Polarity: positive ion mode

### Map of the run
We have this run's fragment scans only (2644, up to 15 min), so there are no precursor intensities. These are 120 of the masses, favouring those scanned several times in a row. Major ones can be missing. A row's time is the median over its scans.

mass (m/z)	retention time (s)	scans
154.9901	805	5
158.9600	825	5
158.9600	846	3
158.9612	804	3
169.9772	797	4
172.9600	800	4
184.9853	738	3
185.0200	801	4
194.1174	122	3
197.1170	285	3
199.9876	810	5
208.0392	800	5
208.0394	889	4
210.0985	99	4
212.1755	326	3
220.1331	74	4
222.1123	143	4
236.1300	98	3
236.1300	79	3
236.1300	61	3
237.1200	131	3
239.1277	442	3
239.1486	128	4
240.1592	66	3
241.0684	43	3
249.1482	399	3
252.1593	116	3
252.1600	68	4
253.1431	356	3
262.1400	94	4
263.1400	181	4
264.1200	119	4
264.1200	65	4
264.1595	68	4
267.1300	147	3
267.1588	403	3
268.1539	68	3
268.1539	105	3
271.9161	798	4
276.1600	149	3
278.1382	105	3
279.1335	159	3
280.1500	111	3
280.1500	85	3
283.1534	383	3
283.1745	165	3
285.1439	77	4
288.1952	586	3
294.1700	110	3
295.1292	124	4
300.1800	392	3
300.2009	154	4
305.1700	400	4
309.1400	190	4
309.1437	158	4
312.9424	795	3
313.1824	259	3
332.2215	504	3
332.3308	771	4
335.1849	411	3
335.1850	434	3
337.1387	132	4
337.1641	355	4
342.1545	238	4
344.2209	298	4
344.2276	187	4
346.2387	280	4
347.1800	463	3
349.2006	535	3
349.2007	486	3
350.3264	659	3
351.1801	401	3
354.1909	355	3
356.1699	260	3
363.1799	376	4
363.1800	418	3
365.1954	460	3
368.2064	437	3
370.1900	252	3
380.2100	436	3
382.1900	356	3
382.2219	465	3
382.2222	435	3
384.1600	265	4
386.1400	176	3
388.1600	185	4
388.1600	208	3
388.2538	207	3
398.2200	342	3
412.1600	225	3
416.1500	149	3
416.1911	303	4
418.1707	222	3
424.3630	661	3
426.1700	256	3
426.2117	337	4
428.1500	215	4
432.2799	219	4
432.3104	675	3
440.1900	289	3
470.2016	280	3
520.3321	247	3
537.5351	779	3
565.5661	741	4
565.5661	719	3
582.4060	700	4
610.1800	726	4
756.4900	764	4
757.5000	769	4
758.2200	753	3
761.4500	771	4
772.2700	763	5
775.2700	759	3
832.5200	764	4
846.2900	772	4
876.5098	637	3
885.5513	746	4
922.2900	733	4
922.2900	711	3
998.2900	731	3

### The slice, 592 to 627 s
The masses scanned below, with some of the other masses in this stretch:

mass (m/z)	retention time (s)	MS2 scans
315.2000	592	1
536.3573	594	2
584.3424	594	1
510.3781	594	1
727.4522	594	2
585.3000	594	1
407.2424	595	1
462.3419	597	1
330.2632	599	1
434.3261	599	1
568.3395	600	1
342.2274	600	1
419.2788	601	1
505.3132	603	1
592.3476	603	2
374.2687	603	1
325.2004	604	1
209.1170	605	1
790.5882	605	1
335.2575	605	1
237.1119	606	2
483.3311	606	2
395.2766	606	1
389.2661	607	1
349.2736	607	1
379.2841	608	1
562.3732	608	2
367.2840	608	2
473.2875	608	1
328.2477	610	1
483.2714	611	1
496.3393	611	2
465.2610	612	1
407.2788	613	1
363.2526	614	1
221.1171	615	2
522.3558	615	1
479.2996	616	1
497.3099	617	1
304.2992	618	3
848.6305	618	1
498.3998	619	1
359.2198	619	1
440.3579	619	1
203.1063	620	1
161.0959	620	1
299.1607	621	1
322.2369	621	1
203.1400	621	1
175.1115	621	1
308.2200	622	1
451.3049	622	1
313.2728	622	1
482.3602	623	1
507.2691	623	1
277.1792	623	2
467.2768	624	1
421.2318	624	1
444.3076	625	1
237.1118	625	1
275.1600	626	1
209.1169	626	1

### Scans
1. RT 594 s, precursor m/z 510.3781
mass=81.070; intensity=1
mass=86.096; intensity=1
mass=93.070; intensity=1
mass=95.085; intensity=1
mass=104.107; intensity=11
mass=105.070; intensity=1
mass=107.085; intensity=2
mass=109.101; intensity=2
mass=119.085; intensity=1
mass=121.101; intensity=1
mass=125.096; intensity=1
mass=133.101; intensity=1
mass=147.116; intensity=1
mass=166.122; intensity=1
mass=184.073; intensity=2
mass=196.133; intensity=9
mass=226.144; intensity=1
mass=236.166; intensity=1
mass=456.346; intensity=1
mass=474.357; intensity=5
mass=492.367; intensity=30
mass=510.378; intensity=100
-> The ion is C29H52NO6+. (p = 0.97).
Peak formulas, by exact mass: 81.070 = C6H9+; 86.096 = C5H12N+; 93.070 = C7H9+; 95.085 = C7H11+; 104.107 = C5H14NO+; 107.085 = C8H11+; 109.101 = C8H13+; 196.133 = C11H18NO2+; 226.144 = C12H20NO3+; 456.346 = C29H46NO3+ (loss of 3 H2O); 474.357 = C29H48NO4+ (loss of 2 H2O); 492.367 = C29H50NO5+ (loss of H2O); 510.378 = C29H52NO6+ precursor

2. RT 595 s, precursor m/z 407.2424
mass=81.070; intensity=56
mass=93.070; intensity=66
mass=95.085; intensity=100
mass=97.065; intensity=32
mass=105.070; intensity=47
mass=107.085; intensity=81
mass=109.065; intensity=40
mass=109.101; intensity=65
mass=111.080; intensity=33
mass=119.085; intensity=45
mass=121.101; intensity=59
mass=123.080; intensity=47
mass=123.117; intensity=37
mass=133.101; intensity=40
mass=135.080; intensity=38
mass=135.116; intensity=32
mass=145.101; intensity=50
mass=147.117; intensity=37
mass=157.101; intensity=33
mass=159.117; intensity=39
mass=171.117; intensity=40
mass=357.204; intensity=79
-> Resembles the [M+H]+ spectrum of 5-[5-(acetyloxymethyl)-1,2,4a-trimethyl-7-oxo-3,4,8,8a-tetrahydro-2H-naphthalen-1-yl]-3-methylpentanoic acid (CC(=O)OCC1=CC(=O)CC2C1(C)CCC(C)C2(C)CCC(C)CC(=O)O, m/z 379.2479); the precursor differs by +CO. Formula C23H34O6, [M+H]+. The scaffold is a hypothesis.
Peak formulas, by exact mass: 81.070 = C6H9+; 93.070 = C7H9+; 95.085 = C7H11+; 97.065 = C6H9O+; 105.070 = C8H9+; 107.085 = C8H11+; 109.065 = C7H9O+; 109.101 = C8H13+; 111.080 = C7H11O+; 119.085 = C9H11+; 123.080 = C8H11O+; 123.117 = C9H15+; 135.080 = C9H11O+; 135.116 = C10H15+; 147.117 = C11H15+; 157.101 = C12H13+; 159.117 = C12H15+; 171.117 = C13H15+

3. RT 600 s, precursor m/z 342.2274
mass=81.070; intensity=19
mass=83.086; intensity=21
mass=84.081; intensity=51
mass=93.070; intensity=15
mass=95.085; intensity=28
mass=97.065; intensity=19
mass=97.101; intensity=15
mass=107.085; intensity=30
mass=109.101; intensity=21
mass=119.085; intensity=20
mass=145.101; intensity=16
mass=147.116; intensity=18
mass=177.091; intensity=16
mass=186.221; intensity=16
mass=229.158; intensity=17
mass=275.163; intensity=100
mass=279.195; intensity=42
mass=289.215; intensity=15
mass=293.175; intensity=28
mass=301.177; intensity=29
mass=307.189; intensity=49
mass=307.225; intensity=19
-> The ion is C18H32NO5+. (p = 1.00).
Peak formulas, by exact mass: 81.070 = C6H9+; 83.086 = C6H11+; 93.070 = C7H9+; 95.085 = C7H11+; 97.065 = C6H9O+; 97.101 = C7H13+; 107.085 = C8H11+; 109.101 = C8H13+; 119.085 = C9H11+; 147.116 = C11H15+; 177.091 = C11H13O2+; 186.221 = C12H28N+; 229.158 = C16H21O+; 275.163 = C17H23O3+; 279.195 = C17H27O3+ (loss of CH5NO2); 293.175 = C17H25O4+; 307.189 = C18H27O4+ (loss of H2O + NH3)

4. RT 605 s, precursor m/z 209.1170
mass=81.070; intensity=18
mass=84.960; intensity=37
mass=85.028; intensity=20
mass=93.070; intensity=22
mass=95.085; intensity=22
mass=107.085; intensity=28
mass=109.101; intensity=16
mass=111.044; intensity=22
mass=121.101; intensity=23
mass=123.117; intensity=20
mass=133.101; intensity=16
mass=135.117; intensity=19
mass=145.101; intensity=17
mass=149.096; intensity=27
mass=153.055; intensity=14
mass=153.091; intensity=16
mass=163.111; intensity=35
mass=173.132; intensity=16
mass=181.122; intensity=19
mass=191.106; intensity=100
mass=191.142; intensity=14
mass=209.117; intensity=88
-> The ion is C12H17O3+. (p = 0.99).
Peak formulas, by exact mass: 81.070 = C6H9+; 85.028 = C4H5O2+; 93.070 = C7H9+; 95.085 = C7H11+; 107.085 = C8H11+; 109.101 = C8H13+; 111.044 = C6H7O2+ (loss of C6H10O); 123.117 = C9H15+ (loss of C3H2O3); 135.117 = C10H15+ (loss of C2H2O3); 149.096 = C10H13O+ (loss of C2H4O2); 153.055 = C8H9O3+ (loss of C4H8); 153.091 = C9H13O2+ (loss of C3H4O); 163.111 = C11H15O+ (loss of CH2O2); 181.122 = C11H17O2+ (loss of CO); 191.106 = C12H15O2+ (loss of H2O); 209.117 = C12H17O3+ precursor

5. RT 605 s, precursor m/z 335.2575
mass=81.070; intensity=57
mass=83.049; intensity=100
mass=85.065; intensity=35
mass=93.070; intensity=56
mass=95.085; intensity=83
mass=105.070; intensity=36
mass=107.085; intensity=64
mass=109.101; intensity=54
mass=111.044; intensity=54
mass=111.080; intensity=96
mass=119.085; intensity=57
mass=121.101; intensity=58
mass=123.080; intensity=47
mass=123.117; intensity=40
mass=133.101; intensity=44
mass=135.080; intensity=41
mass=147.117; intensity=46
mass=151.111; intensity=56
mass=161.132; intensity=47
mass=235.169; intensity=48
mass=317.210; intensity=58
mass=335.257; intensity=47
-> The ion is C21H35O3+. Possibly formed in the source. (p = 1.00).
Peak formulas, by exact mass: 81.070 = C6H9+; 83.049 = C5H7O+; 85.065 = C5H9O+; 93.070 = C7H9+; 95.085 = C7H11+; 105.070 = C8H9+; 107.085 = C8H11+; 109.101 = C8H13+; 111.044 = C6H7O2+; 111.080 = C7H11O+; 119.085 = C9H11+; 123.080 = C8H11O+; 123.117 = C9H15+; 135.080 = C9H11O+; 147.117 = C11H15+; 151.111 = C10H15O+; 161.132 = C12H17+; 235.169 = C15H23O2+; 335.257 = C21H35O3+ precursor

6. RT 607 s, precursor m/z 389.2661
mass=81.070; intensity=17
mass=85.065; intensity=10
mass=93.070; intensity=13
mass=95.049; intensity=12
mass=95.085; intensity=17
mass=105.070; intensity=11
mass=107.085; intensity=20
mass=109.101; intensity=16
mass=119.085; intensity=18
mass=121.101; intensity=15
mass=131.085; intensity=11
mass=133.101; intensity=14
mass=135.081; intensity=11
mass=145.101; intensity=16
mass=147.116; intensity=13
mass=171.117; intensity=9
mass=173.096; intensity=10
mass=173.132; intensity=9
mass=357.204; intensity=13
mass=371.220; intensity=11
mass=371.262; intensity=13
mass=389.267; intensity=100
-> The ion is C22H38NaO4+. Another ion of the same compound would help confirm this. (p = 0.95).
Peak formulas, by exact mass: 81.070 = C6H9+; 85.065 = C5H9O+; 93.070 = C7H9+; 95.049 = C6H7O+; 95.085 = C7H11+; 105.070 = C8H9+; 107.085 = C8H11+; 109.101 = C8H13+; 119.085 = C9H11+; 131.085 = C10H11+; 135.081 = C9H11O+; 147.116 = C11H15+; 171.117 = C13H15+; 173.096 = C12H13O+; 173.132 = C13H17+; 389.267 = C22H38NaO4+ precursor

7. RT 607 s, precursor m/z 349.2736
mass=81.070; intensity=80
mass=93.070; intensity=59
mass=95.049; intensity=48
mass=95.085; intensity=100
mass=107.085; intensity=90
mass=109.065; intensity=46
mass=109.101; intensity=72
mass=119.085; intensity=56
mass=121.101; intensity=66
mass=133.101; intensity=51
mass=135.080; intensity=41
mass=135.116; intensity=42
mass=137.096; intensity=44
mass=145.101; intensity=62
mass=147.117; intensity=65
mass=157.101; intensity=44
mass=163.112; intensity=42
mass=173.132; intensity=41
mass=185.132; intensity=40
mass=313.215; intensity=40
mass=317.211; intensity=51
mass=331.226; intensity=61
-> The ion is C22H37O3+. (p = 1.00).
Peak formulas, by exact mass: 81.070 = C6H9+; 93.070 = C7H9+; 95.049 = C6H7O+; 95.085 = C7H11+; 107.085 = C8H11+; 109.065 = C7H9O+; 109.101 = C8H13+; 119.085 = C9H11+; 135.080 = C9H11O+; 135.116 = C10H15+; 137.096 = C9H13O+; 147.117 = C11H15+; 157.101 = C12H13+; 163.112 = C11H15O+; 173.132 = C13H17+; 185.132 = C14H17+

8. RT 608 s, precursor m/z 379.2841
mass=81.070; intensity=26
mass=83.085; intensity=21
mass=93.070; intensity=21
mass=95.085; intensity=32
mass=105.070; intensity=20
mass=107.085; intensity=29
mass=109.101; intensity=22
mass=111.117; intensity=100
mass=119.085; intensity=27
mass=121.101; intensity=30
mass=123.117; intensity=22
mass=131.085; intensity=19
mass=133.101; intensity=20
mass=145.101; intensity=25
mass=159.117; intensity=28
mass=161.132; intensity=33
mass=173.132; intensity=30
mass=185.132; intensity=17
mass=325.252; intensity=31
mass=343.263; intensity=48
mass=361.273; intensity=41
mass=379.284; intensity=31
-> The ion is C23H39O4+. (p = 1.00).
Peak formulas, by exact mass: 81.070 = C6H9+; 83.085 = C6H11+; 93.070 = C7H9+; 95.085 = C7H11+; 105.070 = C8H9+; 107.085 = C8H11+; 109.101 = C8H13+; 111.117 = C8H15+; 119.085 = C9H11+; 123.117 = C9H15+; 131.085 = C10H11+; 159.117 = C12H15+; 161.132 = C12H17+; 173.132 = C13H17+; 185.132 = C14H17+; 325.252 = C23H33O+ (loss of 3 H2O); 343.263 = C23H35O2+ (loss of 2 H2O); 361.273 = C23H37O3+ (loss of H2O); 379.284 = C23H39O4+ precursor

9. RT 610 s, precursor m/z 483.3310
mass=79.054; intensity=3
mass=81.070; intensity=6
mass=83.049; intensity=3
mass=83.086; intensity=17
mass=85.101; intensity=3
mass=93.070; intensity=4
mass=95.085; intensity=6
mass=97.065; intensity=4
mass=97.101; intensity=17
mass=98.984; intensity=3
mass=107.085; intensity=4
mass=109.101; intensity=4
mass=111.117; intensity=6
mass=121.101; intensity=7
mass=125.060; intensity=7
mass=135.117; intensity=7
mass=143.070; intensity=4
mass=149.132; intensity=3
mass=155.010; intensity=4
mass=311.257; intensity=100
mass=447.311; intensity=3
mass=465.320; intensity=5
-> Best ion formula, uncertain: C27H47O7+. (p = 0.70).
Peak formulas, by exact mass: 81.070 = C6H9+; 83.086 = C6H11+; 93.070 = C7H9+; 95.085 = C7H11+; 97.101 = C7H13+; 107.085 = C8H11+; 111.117 = C8H15+; 125.060 = C7H9O2+; 135.117 = C10H15+; 311.257 = C19H35O3+; 465.320 = C27H45O6+ (loss of H2O)

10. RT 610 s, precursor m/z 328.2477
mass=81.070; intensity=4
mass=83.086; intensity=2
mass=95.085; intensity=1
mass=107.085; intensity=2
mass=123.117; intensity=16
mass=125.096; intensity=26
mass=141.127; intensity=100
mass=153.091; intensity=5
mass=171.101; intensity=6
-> The ion is C18H34NO4+. (p = 1.00).
Peak formulas, by exact mass: 123.117 = C9H15+; 125.096 = C8H13O+; 141.127 = C9H17O+; 153.091 = C9H13O2+; 171.101 = C9H15O3+

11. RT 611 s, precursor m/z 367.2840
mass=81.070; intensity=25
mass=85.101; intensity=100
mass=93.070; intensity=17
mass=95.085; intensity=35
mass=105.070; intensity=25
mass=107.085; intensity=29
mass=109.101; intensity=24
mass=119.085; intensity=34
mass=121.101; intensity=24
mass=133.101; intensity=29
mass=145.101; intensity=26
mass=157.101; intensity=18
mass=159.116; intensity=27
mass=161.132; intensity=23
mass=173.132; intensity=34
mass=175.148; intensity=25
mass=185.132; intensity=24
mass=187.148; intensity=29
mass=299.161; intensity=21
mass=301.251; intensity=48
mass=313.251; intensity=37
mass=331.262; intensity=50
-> Ion C22H39O4+, likely [M+H]+ of C22H38O4; structure open. (p = 0.75).
Peak formulas, by exact mass: 81.070 = C6H9+; 85.101 = C6H13+; 93.070 = C7H9+; 95.085 = C7H11+; 105.070 = C8H9+; 107.085 = C8H11+; 109.101 = C8H13+; 119.085 = C9H11+; 157.101 = C12H13+; 159.116 = C12H15+; 161.132 = C12H17+; 173.132 = C13H17+; 175.148 = C13H19+; 185.132 = C14H17+; 187.148 = C14H19+; 301.251 = C21H33O+; 313.251 = C22H33O+ (loss of 3 H2O); 331.262 = C22H35O2+ (loss of 2 H2O)

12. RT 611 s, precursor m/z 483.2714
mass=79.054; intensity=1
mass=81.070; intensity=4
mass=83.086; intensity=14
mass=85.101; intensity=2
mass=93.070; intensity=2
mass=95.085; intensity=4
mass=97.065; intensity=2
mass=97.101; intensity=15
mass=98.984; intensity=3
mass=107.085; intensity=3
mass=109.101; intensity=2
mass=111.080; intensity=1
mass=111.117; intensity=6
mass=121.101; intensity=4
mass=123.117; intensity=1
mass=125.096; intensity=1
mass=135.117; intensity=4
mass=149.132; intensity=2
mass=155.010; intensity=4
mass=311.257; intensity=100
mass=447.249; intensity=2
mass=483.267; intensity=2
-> Ion C22H44O9P+, likely [M+H]+ of C22H43O9P; structure open. (p = 0.98).
Peak formulas, by exact mass: 83.086 = C6H11+; 97.101 = C7H13+; 111.117 = C8H15+; 311.257 = C19H35O3+; 483.267 = C22H44O9P+ precursor

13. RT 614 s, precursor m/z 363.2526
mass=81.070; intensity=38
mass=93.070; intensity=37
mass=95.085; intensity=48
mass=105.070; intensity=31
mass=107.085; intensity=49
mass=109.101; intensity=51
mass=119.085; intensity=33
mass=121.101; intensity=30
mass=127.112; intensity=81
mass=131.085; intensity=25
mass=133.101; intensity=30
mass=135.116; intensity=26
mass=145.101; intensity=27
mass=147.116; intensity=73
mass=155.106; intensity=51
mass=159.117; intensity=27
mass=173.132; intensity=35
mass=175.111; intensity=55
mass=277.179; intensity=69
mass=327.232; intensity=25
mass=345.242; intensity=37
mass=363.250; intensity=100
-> The ion is C22H35O4+. (p = 1.00).
Peak formulas, by exact mass: 81.070 = C6H9+; 93.070 = C7H9+; 95.085 = C7H11+; 105.070 = C8H9+; 107.085 = C8H11+; 109.101 = C8H13+; 119.085 = C9H11+; 127.112 = C8H15O+; 131.085 = C10H11+; 135.116 = C10H15+; 147.116 = C11H15+; 155.106 = C9H15O2+; 159.117 = C12H15+; 173.132 = C13H17+; 175.111 = C12H15O+; 277.179 = C17H25O3+ (loss of C5H10O); 327.232 = C22H31O2+ (loss of 2 H2O); 345.242 = C22H33O3+ (loss of H2O); 363.250 = C22H35O4+ precursor

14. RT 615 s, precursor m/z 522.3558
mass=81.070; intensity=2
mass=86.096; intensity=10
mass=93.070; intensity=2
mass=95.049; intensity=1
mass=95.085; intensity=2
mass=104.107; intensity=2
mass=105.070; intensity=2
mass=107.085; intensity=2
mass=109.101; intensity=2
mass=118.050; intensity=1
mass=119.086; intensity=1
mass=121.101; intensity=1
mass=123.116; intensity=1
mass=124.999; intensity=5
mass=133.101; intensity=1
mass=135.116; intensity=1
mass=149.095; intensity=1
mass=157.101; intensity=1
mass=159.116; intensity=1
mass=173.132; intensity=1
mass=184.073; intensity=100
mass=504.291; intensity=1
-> The ion is C26H53NO7P+. (p = 1.00). Likely class: Glycerophospholipids.
Peak formulas, by exact mass: 86.096 = C5H12N+; 124.999 = C2H6O4P+; 184.073 = C5H15NO4P+

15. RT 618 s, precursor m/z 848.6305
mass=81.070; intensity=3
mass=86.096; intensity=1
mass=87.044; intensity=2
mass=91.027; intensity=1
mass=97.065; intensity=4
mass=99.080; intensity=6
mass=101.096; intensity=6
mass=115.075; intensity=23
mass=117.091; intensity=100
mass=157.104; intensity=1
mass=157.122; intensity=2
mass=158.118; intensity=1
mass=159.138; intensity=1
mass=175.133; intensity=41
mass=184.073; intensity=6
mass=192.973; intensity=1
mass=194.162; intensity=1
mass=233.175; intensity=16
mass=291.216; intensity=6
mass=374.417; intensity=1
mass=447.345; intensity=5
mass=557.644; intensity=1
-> Likely CC(O)COC(C)COC(C)COC(C)COC(C)COC(C)COC(C)COC(C)COC(C)COC(C)COC(C)COC(C)COC(C)COC(C)CO (C42H86O15, [M+NH4]+). (p = 0.78).
Structure candidates for C42H86O15 [M+NH4]+, most likely first: CC(O)COC(C)COC(C)COC(C)COC(C)COC(C)COC(C)COC(C)COC(C)COC(C)COC(C)COC(C)COC(C)COC(C)CO 0.78; not listed 0.22
Peak formulas, by exact mass: 97.065 = C6H9O+; 99.080 = C6H11O+; 101.096 = C6H13O+; 115.075 = C6H11O2+; 117.091 = C6H13O2+; 175.133 = C9H19O3+; 233.175 = C12H25O4+; 291.216 = C15H31O5+; 447.345 = C28H47O4+

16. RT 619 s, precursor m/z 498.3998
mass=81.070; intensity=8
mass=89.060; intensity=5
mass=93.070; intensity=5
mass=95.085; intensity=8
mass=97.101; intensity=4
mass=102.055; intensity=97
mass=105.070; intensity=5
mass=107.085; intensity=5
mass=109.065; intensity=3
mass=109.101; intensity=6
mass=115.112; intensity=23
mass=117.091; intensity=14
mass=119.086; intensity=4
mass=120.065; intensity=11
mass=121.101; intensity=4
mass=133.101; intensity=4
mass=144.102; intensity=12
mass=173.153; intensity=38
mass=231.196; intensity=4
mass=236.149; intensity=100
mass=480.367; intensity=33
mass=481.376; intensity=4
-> The ion is C25H56NO8+. This scan alone may not settle the call. (p = 0.93).
Peak formulas, by exact mass: 81.070 = C6H9+; 89.060 = C4H9O2+; 93.070 = C7H9+; 95.085 = C7H11+; 105.070 = C8H9+; 107.085 = C8H11+; 109.101 = C8H13+; 115.112 = C7H15O+; 117.091 = C6H13O2+; 173.153 = C10H21O2+; 231.196 = C13H27O3+; 236.149 = C10H22NO5+

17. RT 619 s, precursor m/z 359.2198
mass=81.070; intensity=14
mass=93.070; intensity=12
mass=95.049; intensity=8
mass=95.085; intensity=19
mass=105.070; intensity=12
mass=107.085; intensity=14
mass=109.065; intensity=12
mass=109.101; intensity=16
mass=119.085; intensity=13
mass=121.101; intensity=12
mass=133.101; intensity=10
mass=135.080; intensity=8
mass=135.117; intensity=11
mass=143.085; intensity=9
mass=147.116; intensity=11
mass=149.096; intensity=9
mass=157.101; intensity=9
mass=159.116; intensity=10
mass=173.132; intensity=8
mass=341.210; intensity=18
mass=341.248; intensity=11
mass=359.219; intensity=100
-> The ion is C20H32NaO4+. Another ion of the same compound would help confirm this. (p = 0.96).
Peak formulas, by exact mass: 81.070 = C6H9+; 93.070 = C7H9+; 95.049 = C6H7O+; 95.085 = C7H11+; 105.070 = C8H9+; 107.085 = C8H11+; 109.065 = C7H9O+; 109.101 = C8H13+; 119.085 = C9H11+; 135.080 = C9H11O+; 135.117 = C10H15+; 143.085 = C11H11+; 147.116 = C11H15+; 149.096 = C10H13O+; 157.101 = C12H13+; 159.116 = C12H15+; 173.132 = C13H17+; 359.219 = C20H32NaO4+ precursor

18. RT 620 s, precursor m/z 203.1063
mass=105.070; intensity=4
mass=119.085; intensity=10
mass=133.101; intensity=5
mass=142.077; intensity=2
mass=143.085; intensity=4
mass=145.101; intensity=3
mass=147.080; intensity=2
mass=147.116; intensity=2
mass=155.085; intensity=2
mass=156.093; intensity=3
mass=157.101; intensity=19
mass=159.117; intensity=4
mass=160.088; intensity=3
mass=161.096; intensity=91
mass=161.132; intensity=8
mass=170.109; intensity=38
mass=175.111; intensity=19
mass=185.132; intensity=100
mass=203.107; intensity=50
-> The ion is C13H15O2+. (p = 0.98).
Peak formulas, by exact mass: 119.085 = C9H11+ (loss of C4H4O2); 157.101 = C12H13+ (loss of CH2O2); 161.096 = C11H13O+ (loss of C2H2O); 175.111 = C12H15O+ (loss of CO); 203.107 = C13H15O2+ precursor

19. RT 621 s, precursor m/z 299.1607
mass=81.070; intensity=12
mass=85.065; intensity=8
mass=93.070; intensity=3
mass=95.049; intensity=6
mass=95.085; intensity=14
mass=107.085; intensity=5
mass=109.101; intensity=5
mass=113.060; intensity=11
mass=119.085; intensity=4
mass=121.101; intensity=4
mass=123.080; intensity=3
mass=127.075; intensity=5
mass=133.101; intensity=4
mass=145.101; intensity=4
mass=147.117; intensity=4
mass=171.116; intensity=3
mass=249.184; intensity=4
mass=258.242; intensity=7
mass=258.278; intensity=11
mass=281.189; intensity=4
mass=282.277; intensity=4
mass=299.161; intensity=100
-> [M+H]+ of C12H27O6P; probably Bis(2-butoxyethyl) hydrogen phosphate, CCCCOCCOP(=O)(O)OCCOCCCC or a near isomer. (p = 0.73). Likely class: Organic phosphoric acids and derivatives. This scan alone may not settle the call.
Structure candidates for C12H27O6P [M+H]+, most likely first: Bis(2-butoxyethyl) hydrogen phosphate, CCCCOCCOP(=O)(O)OCCOCCCC 0.25; not listed 0.75
Peak formulas, by exact mass: 81.070 = C6H9+; 85.065 = C5H9O+; 93.070 = C7H9+; 95.049 = C6H7O+; 95.085 = C7H11+; 107.085 = C8H11+; 109.101 = C8H13+; 113.060 = C6H9O2+; 119.085 = C9H11+; 123.080 = C8H11O+; 127.075 = C7H11O2+; 147.117 = C11H15+; 299.161 = C12H28O6P+ precursor

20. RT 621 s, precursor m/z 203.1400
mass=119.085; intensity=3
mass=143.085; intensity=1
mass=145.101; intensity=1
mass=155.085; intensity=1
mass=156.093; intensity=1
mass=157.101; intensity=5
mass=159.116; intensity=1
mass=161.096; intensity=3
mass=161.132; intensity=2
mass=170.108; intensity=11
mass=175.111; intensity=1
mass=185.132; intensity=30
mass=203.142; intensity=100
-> Ion C14H19O+, likely [M+H]+ of C14H18O; structure open. (p = 0.73).
Peak formulas, by exact mass: 119.085 = C9H11+ (loss of C5H8O); 157.101 = C12H13+ (loss of C2H6O); 161.096 = C11H13O+ (loss of C3H6); 161.132 = C12H17+ (loss of C2H2O); 170.108 = C13H14+•; 185.132 = C14H17+ (loss of H2O); 203.142 = C14H19O+ precursor

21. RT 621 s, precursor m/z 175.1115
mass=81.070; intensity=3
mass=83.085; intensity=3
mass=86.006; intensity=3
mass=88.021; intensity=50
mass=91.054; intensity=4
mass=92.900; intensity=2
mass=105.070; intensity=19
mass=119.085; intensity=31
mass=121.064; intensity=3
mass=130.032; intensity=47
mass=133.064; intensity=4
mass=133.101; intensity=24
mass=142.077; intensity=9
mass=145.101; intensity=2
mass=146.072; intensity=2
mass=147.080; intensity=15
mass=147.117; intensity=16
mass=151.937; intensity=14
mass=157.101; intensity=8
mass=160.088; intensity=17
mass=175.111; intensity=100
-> The ion is C12H15O+. (p = 0.99).
Peak formulas, by exact mass: 81.070 = C6H9+ (loss of C6H6O); 83.085 = C6H11+ (loss of C6H4O); 91.054 = C7H7+ (loss of C5H8O); 105.070 = C8H9+ (loss of C4H6O); 119.085 = C9H11+ (loss of C3H4O); 121.064 = C8H9O+ (loss of C4H6); 133.064 = C9H9O+ (loss of C3H6); 142.077 = C11H10+•; 147.080 = C10H11O+ (loss of C2H4); 147.117 = C11H15+ (loss of CO); 157.101 = C12H13+ (loss of H2O); 160.088 = C11H12O+•; 175.111 = C12H15O+ precursor

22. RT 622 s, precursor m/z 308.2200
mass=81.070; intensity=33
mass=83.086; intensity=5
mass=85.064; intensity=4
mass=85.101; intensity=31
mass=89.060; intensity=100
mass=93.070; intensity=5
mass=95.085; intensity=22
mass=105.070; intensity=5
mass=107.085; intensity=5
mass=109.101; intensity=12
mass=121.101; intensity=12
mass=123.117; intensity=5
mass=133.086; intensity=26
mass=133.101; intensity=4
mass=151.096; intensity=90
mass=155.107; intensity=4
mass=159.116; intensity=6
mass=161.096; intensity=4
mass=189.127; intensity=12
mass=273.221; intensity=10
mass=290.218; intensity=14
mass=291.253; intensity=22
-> Fragments with one fitting formula: 159.116 C12H15+, 109.101 C8H13+, 107.085 C8H11+, 105.070 C8H9+, 95.085 C7H11+, 89.060 C4H9O2+, 85.101 C6H13+, 83.086 C6H11+, 81.070 C6H9+. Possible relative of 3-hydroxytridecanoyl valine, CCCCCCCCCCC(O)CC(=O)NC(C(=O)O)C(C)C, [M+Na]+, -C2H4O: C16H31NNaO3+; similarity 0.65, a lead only.

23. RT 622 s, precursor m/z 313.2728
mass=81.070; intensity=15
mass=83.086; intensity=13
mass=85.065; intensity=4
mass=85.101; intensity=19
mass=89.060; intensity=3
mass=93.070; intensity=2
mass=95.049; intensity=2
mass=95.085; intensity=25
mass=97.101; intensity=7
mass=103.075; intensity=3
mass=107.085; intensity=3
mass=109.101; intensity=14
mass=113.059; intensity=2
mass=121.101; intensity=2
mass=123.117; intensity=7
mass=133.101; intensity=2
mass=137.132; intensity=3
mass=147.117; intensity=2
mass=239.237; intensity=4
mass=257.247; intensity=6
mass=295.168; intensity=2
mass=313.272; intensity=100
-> The ion is C19H37O3+. (p = 1.00).
Peak formulas, by exact mass: 81.070 = C6H9+; 83.086 = C6H11+; 85.065 = C5H9O+; 85.101 = C6H13+; 93.070 = C7H9+; 95.049 = C6H7O+; 95.085 = C7H11+; 97.101 = C7H13+; 103.075 = C5H11O2+; 107.085 = C8H11+; 109.101 = C8H13+; 113.059 = C6H9O2+; 123.117 = C9H15+; 137.132 = C10H17+; 147.117 = C11H15+; 239.237 = C16H31O+ (loss of C3H6O2); 257.247 = C16H33O2+ (loss of C3H4O); 313.272 = C19H37O3+ precursor

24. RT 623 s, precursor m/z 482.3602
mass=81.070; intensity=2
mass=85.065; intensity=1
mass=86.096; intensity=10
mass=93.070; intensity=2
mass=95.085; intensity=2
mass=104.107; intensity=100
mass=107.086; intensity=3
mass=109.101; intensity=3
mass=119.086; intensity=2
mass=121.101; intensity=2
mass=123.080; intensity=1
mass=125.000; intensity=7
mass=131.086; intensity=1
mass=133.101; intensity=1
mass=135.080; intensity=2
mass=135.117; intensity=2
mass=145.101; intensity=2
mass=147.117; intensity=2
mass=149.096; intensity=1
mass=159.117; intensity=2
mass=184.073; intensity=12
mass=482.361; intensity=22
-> Probably LPC O-16:0, C24H52NO6P, as [M+H]+. (p = 0.82).
Peak formulas, by exact mass: 86.096 = C5H12N+; 104.107 = C5H14NO+; 125.000 = C2H6O4P+; 184.073 = C5H15NO4P+; 482.361 = C24H53NO6P+ precursor

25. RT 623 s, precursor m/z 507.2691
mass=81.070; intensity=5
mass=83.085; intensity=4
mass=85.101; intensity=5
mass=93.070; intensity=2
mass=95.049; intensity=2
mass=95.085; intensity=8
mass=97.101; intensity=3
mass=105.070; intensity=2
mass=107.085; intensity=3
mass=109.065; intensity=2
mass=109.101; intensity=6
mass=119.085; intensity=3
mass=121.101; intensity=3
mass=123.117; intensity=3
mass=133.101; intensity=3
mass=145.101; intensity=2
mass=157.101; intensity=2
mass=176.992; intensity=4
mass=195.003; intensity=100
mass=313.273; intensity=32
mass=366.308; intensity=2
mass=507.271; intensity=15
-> Probably LPG 16:0, C22H45O9P, as [M+Na]+. (p = 0.88).
Peak formulas, by exact mass: 81.070 = C6H9+; 85.101 = C6H13+; 95.085 = C7H11+; 109.101 = C8H13+; 195.003 = C3H9NaO6P+; 313.273 = C19H37O3+; 507.271 = C22H45NaO9P+ precursor

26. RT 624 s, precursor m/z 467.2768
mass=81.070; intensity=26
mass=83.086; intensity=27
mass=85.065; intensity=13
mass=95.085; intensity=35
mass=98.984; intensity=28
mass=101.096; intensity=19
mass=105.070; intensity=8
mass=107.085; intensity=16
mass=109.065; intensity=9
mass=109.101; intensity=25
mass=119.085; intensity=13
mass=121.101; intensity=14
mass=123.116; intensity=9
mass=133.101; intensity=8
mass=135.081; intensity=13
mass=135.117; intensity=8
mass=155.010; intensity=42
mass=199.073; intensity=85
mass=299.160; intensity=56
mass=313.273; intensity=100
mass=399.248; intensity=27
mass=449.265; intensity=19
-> Best ion formula, uncertain: C22H44O8P+. This scan alone may not settle the call. (p = 0.79).
Peak formulas, by exact mass: 81.070 = C6H9+; 83.086 = C6H11+; 85.065 = C5H9O+; 95.085 = C7H11+; 98.984 = H4O4P+; 101.096 = C6H13O+; 105.070 = C8H9+; 107.085 = C8H11+; 109.065 = C7H9O+; 109.101 = C8H13+; 119.085 = C9H11+; 123.116 = C9H15+; 135.081 = C9H11O+; 135.117 = C10H15+; 155.010 = C3H8O5P+; 199.073 = C6H16O5P+; 299.160 = C12H28O6P+; 313.273 = C19H37O3+; 399.248 = C18H40O7P+ (loss of C4H4O); 449.265 = C22H42O7P+ (loss of H2O)

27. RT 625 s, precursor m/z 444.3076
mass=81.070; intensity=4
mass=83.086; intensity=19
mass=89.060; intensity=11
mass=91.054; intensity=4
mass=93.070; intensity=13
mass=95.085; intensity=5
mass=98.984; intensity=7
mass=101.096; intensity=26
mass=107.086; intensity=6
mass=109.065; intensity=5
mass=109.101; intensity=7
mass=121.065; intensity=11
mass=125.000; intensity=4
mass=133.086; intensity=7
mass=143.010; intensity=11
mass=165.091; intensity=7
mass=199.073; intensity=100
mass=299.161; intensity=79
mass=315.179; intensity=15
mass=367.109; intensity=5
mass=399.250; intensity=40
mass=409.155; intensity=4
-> Ion C20H47NO7P+, likely [M+NH4]+ of C20H43O7P; structure open. This scan alone may not settle the call. (p = 0.77).
Peak formulas, by exact mass: 81.070 = C6H9+; 83.086 = C6H11+; 89.060 = C4H9O2+; 91.054 = C7H7+; 93.070 = C7H9+; 95.085 = C7H11+; 98.984 = H4O4P+; 101.096 = C6H13O+; 107.086 = C8H11+; 109.065 = C7H9O+; 109.101 = C8H13+; 121.065 = C8H9O+; 143.010 = C2H8O5P+; 165.091 = C10H13O2+; 199.073 = C6H16O5P+; 299.161 = C12H28O6P+; 399.250 = C18H40O7P+ (loss of C2H7N)

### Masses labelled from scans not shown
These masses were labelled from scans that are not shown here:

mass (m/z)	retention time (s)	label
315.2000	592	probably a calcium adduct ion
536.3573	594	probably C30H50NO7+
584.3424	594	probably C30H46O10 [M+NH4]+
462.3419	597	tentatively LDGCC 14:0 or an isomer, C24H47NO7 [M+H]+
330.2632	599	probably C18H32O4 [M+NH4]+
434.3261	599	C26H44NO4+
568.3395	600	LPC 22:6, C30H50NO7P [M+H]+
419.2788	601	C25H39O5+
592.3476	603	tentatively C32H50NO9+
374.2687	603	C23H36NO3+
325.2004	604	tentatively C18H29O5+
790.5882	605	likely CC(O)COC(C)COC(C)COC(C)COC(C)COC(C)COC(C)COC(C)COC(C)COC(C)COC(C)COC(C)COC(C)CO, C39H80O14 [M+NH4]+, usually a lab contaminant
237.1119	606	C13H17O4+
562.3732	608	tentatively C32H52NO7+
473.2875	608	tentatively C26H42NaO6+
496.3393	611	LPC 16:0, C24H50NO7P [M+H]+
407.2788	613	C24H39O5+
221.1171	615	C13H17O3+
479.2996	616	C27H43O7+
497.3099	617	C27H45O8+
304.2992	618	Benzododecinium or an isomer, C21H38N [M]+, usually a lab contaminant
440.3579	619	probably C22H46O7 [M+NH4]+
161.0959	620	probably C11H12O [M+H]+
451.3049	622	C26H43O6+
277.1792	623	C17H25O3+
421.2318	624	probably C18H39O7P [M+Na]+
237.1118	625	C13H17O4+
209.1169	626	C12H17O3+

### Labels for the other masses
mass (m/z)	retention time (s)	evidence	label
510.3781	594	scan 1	C29H52NO6+
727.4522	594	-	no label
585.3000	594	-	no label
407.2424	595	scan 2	probably C23H34O6 [M+H]+
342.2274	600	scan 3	C18H32NO5+
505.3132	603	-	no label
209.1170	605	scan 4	C12H17O3+
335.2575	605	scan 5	C21H35O3+
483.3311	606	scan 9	tentatively C27H47O7+
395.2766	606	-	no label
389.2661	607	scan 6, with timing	probably [M+Na]+ of the molecule that gives 367.2840 (C22H38O4)
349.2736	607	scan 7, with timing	probably [M+H-H2O]+ of the molecule that gives 367.2840 (C22H38O4)
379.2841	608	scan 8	C23H39O4+
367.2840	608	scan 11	probably C22H38O4 [M+H]+
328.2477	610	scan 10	C18H34NO4+
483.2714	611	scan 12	probably C22H43O9P [M+H]+
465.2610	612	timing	probably [M+H-H2O]+ of the molecule that gives 483.2714 (C22H43O9P)
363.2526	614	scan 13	C22H35O4+
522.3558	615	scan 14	C26H53NO7P+
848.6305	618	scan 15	likely CC(O)COC(C)COC(C)COC(C)COC(C)COC(C)COC(C)COC(C)COC(C)COC(C)COC(C)COC(C)COC(C)COC(C)CO, C42H86O15 [M+NH4]+, usually a lab contaminant
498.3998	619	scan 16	probably C25H56NO8+
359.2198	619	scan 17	probably C20H32NaO4+
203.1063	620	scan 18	C13H15O2+
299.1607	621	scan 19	likely Bis(2-butoxyethyl) hydrogen phosphate or an isomer, C12H27O6P [M+H]+, usually a lab contaminant
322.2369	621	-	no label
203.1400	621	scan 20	probably C14H18O [M+H]+
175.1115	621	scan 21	C12H15O+
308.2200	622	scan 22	no label
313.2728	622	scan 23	C19H37O3+
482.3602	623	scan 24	likely LPC O-16:0, C24H52NO6P [M+H]+
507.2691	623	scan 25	likely LPG 16:0, C22H45O9P [M+Na]+
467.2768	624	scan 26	tentatively C22H44O8P+
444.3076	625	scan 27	probably C20H43O7P [M+NH4]+
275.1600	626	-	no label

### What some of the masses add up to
- At 608 s, 3 masses probably come from one molecule, C22H38O4: 367.2840 [M+H]+, 389.2661 [M+Na]+ and 349.2736 [M+H-H2O]+.
- At 611 s, 2 masses probably come from one molecule, C22H43O9P: 483.2714 [M+H]+ and 465.2610 [M+H-H2O]+.